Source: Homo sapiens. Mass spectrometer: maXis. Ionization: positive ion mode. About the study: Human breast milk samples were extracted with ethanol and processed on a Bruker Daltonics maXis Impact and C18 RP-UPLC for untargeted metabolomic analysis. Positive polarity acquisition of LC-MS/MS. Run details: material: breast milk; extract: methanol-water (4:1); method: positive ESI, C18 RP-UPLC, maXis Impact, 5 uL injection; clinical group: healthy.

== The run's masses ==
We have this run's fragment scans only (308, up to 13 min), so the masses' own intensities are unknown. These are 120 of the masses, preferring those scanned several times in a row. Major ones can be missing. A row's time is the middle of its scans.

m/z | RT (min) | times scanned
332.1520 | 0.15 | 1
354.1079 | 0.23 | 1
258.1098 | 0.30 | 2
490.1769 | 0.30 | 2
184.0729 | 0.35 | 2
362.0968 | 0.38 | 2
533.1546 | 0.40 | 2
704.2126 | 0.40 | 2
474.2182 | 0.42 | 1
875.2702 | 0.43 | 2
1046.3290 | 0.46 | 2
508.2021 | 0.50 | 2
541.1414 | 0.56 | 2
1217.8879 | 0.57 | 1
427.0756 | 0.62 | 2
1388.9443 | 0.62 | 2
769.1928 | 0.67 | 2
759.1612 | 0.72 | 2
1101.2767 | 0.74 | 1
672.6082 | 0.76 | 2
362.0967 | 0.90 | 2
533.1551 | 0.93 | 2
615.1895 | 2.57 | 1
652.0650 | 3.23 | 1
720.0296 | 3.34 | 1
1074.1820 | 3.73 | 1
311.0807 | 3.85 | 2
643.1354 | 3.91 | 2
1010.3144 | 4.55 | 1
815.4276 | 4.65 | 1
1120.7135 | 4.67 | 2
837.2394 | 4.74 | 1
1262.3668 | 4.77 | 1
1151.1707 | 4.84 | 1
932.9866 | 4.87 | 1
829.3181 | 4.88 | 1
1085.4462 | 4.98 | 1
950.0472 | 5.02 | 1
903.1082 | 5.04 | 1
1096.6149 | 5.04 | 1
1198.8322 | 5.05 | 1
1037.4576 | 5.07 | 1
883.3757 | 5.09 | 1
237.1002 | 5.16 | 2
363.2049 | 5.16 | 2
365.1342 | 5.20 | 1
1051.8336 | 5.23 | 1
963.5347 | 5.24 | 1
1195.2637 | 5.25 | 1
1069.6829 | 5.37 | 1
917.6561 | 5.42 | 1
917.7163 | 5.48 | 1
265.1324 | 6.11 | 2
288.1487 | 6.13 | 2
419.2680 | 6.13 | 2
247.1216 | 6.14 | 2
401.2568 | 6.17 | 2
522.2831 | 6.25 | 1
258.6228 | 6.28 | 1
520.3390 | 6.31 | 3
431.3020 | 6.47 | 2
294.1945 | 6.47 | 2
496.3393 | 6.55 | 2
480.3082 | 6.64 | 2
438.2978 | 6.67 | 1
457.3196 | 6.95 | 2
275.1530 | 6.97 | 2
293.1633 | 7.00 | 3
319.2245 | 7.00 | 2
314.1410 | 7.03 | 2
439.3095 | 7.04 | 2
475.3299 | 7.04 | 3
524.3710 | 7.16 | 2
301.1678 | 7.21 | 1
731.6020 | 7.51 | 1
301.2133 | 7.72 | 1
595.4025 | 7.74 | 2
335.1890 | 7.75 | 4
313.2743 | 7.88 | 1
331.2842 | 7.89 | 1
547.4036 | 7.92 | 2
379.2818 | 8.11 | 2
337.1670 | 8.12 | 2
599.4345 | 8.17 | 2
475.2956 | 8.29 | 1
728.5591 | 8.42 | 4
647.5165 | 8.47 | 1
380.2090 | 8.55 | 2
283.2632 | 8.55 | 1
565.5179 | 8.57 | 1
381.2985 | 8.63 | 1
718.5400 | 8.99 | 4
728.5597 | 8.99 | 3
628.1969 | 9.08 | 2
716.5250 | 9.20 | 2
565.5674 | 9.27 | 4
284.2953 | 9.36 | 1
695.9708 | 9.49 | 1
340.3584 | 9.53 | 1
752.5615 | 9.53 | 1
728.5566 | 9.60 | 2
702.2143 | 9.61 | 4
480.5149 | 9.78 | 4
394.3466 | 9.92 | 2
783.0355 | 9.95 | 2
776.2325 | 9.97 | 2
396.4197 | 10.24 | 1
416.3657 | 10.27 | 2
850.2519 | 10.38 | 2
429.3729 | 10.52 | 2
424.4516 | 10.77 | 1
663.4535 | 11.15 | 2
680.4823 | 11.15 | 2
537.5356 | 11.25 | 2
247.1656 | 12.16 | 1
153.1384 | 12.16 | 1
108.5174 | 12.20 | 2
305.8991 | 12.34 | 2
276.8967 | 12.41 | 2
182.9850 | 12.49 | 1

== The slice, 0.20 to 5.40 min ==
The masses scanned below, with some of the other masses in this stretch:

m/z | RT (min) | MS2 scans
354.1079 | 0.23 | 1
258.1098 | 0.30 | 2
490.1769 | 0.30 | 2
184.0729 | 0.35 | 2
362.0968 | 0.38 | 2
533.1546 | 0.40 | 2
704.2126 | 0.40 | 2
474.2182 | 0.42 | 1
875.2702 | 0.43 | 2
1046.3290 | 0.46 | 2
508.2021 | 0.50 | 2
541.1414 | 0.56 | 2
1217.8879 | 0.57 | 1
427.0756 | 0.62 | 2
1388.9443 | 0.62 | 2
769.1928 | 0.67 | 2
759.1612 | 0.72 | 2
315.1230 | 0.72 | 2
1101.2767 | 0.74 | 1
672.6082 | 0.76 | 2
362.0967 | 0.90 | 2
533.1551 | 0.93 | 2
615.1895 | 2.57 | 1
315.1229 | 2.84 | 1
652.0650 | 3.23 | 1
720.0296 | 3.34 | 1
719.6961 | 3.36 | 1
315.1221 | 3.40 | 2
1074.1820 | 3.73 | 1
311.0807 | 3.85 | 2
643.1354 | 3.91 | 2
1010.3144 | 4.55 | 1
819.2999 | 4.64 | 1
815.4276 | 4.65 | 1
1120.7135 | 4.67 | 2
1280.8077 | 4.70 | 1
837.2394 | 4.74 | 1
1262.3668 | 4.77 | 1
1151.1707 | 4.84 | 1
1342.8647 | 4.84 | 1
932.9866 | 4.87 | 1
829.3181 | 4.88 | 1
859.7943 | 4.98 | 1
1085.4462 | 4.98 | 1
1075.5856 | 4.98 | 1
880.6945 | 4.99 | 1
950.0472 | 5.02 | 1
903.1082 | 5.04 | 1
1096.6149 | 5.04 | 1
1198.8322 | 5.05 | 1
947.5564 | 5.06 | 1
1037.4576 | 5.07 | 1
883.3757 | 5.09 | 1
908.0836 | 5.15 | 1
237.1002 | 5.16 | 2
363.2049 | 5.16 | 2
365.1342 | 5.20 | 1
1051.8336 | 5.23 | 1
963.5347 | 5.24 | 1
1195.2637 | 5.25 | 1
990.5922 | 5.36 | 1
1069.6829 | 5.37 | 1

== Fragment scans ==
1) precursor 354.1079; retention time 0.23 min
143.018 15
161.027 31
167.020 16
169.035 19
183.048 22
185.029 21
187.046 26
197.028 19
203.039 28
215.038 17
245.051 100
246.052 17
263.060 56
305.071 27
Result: Unknown.

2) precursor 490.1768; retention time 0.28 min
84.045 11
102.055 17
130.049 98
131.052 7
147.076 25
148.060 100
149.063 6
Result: Likely magnesium adduct ion: MgC17H30N4O11+. Estimated probability 0.56.

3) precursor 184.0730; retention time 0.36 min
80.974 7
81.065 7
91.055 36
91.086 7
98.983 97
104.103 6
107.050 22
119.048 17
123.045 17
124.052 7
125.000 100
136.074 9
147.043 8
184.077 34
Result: [M]+ of C5H15NO4P, probably Phosphocholine, C[N+](C)(C)CCOP(=O)([O-])O. Estimated probability 0.89.
Ranked candidates for C5H14NO4P [M]+: Phosphocholine, C[N+](C)(C)CCOP(=O)([O-])O: 89% | not listed: 11%
Annotated peaks: 80.974: H2O3P+ | 98.983: H4O4P+ (loss of C5H11N) | 125.000: C2H6O4P+ (loss of C3H9N)

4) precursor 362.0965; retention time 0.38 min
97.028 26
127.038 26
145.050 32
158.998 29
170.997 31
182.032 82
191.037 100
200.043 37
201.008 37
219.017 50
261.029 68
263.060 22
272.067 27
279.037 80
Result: Mass differences fit C6H10O5 to 200.043.

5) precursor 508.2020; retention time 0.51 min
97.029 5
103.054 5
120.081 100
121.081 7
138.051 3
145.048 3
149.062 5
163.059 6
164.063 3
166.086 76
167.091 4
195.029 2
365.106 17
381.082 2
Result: Low-mass fragments fit 120.081 C8H10N+, 103.054 C8H7+.

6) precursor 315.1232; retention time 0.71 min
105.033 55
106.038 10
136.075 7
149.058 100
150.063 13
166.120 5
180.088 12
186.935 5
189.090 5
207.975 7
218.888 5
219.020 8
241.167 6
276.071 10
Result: Composition C18H19O5+; not identified further. This scan alone may not settle the call. Much of the strong signal is not assigned to this ion.

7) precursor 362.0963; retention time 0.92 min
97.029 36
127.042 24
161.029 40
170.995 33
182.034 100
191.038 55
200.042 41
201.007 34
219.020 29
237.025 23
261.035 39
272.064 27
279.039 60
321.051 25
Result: Mass differences fit C6H10O5 to 200.042, C6H12O6 to 182.034. Low-mass fragments fit 97.029 C5H5O2+.

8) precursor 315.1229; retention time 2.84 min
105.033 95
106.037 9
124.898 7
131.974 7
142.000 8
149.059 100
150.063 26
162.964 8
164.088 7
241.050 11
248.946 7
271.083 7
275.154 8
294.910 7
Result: [M+H]+ of C18H18O5; probably Diethylene glycol dibenzoate, O=C(OCCOCCOC(=O)c1ccccc1)c1ccccc1 or a near isomer. Estimated probability 0.81. Likely class: Benzene and substituted derivatives.
Ranked candidates for C18H18O5 [M+H]+: Diethylene glycol dibenzoate, O=C(OCCOCCOC(=O)c1ccccc1)c1ccccc1: 42% | not listed: 58%
Annotated peaks: 105.033: C7H5O+ | 149.059: C9H9O2+ | 241.050: C14H9O4+ (loss of C4H10O)

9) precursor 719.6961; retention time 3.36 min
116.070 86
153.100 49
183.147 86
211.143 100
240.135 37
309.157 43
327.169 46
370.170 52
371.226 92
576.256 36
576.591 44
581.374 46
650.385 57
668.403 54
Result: No annotation.

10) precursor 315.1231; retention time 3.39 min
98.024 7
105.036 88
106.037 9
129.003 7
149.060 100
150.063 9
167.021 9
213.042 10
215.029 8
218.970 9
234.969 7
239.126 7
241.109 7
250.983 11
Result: [M+H]+ of C18H18O5; probably Diethylene glycol dibenzoate, O=C(OCCOCCOC(=O)c1ccccc1)c1ccccc1 or a near isomer. Much of the strong signal is not assigned to this ion.

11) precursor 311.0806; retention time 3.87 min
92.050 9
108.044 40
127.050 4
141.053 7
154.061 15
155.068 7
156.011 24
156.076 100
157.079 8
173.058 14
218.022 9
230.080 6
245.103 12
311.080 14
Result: [M+H]+ of C12H14N4O4S, probably Sulfadimethoxine, COc1cc(NS(=O)(=O)c2ccc(N)cc2)nc(OC)n1. Estimated probability 0.79. Likely class: Benzene and substituted derivatives.
Ranked candidates for C12H14N4O4S [M+H]+: Sulfadimethoxine, COc1cc(NS(=O)(=O)c2ccc(N)cc2)nc(OC)n1: 79% | sulphamoprine, COc1cc(OC)nc(NS(=O)(=O)c2ccc(N)cc2)n1: 9% | Sulfadoxine, COc1ncnc(NS(=O)(=O)c2ccc(N)cc2)c1OC: 5% | not listed: 7%
Annotated peaks: 92.050: C6H6N+ from *c1ccc(N)cc1 | 108.044: C6H6NO+ | 127.050: C5H7N2O2+ | 154.061: C6H8N3O2+ from *Nc1cc(OC)nc(OC)n1 | 156.011: C6H6NO2S+ from *S(=O)(=O)c1ccc(N)cc1 | 156.076: C6H10N3O2+ from *Nc1cc(OC)nc(OC)n1 | 173.058: C9H7N3O+• | 218.022: C6H8N3O4S+ from *S(=O)(=O)Nc1cc(OC)nc(OC)n1 | 245.103: C12H13N4O2+ (loss of H2O2S) | 311.080: C12H15N4O4S+ (precursor)

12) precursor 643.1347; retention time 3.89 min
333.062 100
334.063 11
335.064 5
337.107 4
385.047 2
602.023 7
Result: Comes out with scan 11, and the two masses fit one molecule, C12H14N4O4S, as [M+H]+ there and [2M+Na]+ here. The ion is then C24H28N8NaO8S2+.

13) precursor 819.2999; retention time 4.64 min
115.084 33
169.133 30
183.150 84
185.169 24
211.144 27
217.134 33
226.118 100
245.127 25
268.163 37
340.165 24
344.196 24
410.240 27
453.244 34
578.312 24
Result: Unknown.

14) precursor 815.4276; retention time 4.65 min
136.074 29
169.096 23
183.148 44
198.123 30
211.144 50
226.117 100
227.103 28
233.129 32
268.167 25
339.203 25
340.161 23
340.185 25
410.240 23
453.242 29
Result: No confident match or formula.

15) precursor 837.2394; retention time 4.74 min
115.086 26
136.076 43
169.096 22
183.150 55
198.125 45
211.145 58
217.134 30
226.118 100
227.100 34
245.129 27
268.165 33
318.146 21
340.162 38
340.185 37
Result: Low-mass fragments fit 136.076 C8H10NO+, 115.086 C5H11N2O+.

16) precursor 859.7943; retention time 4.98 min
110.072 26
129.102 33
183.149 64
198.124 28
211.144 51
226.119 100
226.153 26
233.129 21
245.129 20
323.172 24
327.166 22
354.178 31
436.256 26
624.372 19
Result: No confident match or formula.

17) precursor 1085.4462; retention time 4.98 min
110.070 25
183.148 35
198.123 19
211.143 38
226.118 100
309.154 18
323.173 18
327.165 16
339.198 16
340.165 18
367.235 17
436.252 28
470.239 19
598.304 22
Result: No confident match or formula.

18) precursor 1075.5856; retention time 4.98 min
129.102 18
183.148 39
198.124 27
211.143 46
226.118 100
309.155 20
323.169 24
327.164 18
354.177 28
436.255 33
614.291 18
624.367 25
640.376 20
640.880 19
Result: Low-mass fragments fit 129.102 C6H13N2O+.

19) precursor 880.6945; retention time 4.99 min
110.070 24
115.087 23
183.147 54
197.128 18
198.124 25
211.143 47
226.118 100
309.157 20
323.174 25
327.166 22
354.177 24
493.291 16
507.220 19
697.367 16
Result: Low-mass fragments fit 115.087 C5H11N2O+.

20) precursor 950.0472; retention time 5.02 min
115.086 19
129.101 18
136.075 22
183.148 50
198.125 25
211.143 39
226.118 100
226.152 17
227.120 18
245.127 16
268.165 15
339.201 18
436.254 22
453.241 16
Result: Low-mass fragments fit 115.086 C5H11N2O+.

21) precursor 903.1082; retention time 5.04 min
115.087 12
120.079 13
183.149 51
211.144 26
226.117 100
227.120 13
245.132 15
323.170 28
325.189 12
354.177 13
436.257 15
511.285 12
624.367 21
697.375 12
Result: Low-mass fragments fit 115.087 C5H11N2O+.

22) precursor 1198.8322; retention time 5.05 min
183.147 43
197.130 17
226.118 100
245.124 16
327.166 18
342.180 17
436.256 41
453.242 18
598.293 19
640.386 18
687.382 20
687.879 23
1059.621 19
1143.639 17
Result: Unknown.

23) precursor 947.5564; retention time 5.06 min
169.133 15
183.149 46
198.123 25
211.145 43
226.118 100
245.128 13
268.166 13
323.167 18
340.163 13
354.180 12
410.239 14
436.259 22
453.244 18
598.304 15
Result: No annotation.

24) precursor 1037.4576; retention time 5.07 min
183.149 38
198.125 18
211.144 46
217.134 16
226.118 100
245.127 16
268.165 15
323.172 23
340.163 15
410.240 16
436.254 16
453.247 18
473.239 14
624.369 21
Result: Unknown.

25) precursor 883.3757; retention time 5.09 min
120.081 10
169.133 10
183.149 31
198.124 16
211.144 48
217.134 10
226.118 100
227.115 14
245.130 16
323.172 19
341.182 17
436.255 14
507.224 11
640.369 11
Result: Low-mass fragments fit 120.081 C8H10N+.

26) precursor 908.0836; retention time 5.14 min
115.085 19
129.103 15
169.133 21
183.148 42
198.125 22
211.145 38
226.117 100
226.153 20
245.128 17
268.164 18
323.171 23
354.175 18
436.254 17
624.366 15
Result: Not annotated.

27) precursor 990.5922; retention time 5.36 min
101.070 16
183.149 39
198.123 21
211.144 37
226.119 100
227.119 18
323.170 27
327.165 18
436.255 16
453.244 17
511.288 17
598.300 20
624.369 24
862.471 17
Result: Unassigned.

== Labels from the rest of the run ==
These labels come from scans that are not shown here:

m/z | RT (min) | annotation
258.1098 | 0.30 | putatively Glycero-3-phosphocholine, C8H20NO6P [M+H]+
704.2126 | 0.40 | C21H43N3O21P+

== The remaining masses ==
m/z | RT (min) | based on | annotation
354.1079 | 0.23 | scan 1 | not assigned
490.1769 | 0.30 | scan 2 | probably a magnesium adduct ion
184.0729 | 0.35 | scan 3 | likely Phosphocholine, C5H15NO4P [M]+
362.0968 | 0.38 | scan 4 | not assigned
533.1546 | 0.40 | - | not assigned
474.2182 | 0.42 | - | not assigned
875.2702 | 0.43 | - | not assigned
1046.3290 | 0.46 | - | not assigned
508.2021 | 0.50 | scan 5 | not assigned
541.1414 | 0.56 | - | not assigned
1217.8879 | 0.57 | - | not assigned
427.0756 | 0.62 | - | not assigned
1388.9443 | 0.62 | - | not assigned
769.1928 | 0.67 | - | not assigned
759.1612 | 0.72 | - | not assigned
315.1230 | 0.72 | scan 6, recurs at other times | probably C18H19O5+ (the spectrum may be mixed) (perhaps background, or a peak's tail)
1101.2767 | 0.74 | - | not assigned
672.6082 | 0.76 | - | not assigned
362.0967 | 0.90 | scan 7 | not assigned
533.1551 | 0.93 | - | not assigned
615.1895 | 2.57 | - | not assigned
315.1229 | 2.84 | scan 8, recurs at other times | likely Diethylene glycol dibenzoate or an isomer, C18H18O5 [M+H]+, usually a lab contaminant (perhaps background, or a peak's tail)
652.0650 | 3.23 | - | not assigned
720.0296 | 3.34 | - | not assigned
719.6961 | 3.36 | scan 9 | not assigned
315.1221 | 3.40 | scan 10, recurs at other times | likely Diethylene glycol dibenzoate or an isomer, C18H18O5 [M+H]+ (the spectrum may be mixed), usually a lab contaminant (perhaps background, or a peak's tail)
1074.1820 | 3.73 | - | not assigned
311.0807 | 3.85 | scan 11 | likely Sulfadimethoxine, C12H14N4O4S [M+H]+, often an added standard
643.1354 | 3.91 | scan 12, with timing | probably [2M+Na]+ of the molecule that gives 311.0807 (likely Sulfadimethoxine), often an added standard
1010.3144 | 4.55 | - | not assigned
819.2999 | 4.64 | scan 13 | not assigned
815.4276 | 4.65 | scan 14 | not assigned
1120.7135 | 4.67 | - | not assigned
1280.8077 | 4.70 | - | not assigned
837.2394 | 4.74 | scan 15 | not assigned
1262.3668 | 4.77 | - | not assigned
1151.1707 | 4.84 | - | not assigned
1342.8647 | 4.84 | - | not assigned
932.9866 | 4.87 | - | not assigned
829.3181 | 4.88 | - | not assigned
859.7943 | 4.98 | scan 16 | not assigned
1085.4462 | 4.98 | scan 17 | not assigned
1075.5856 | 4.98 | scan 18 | not assigned
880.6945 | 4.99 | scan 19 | not assigned
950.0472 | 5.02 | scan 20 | not assigned
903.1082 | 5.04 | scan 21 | not assigned
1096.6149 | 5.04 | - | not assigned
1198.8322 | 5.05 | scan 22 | not assigned
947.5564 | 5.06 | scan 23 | not assigned
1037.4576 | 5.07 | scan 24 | not assigned
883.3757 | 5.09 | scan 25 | not assigned
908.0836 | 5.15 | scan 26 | not assigned
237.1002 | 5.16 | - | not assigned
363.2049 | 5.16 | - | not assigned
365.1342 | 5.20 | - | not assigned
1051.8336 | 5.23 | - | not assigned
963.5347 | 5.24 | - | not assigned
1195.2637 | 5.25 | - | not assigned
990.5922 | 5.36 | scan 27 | not assigned
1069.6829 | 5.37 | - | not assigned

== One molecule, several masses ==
- At 3.85 min, 2 masses probably come from one molecule, likely Sulfadimethoxine (C12H14N4O4S), often an added standard: 311.0807 [M+H]+ and 643.1354 [2M+Na]+.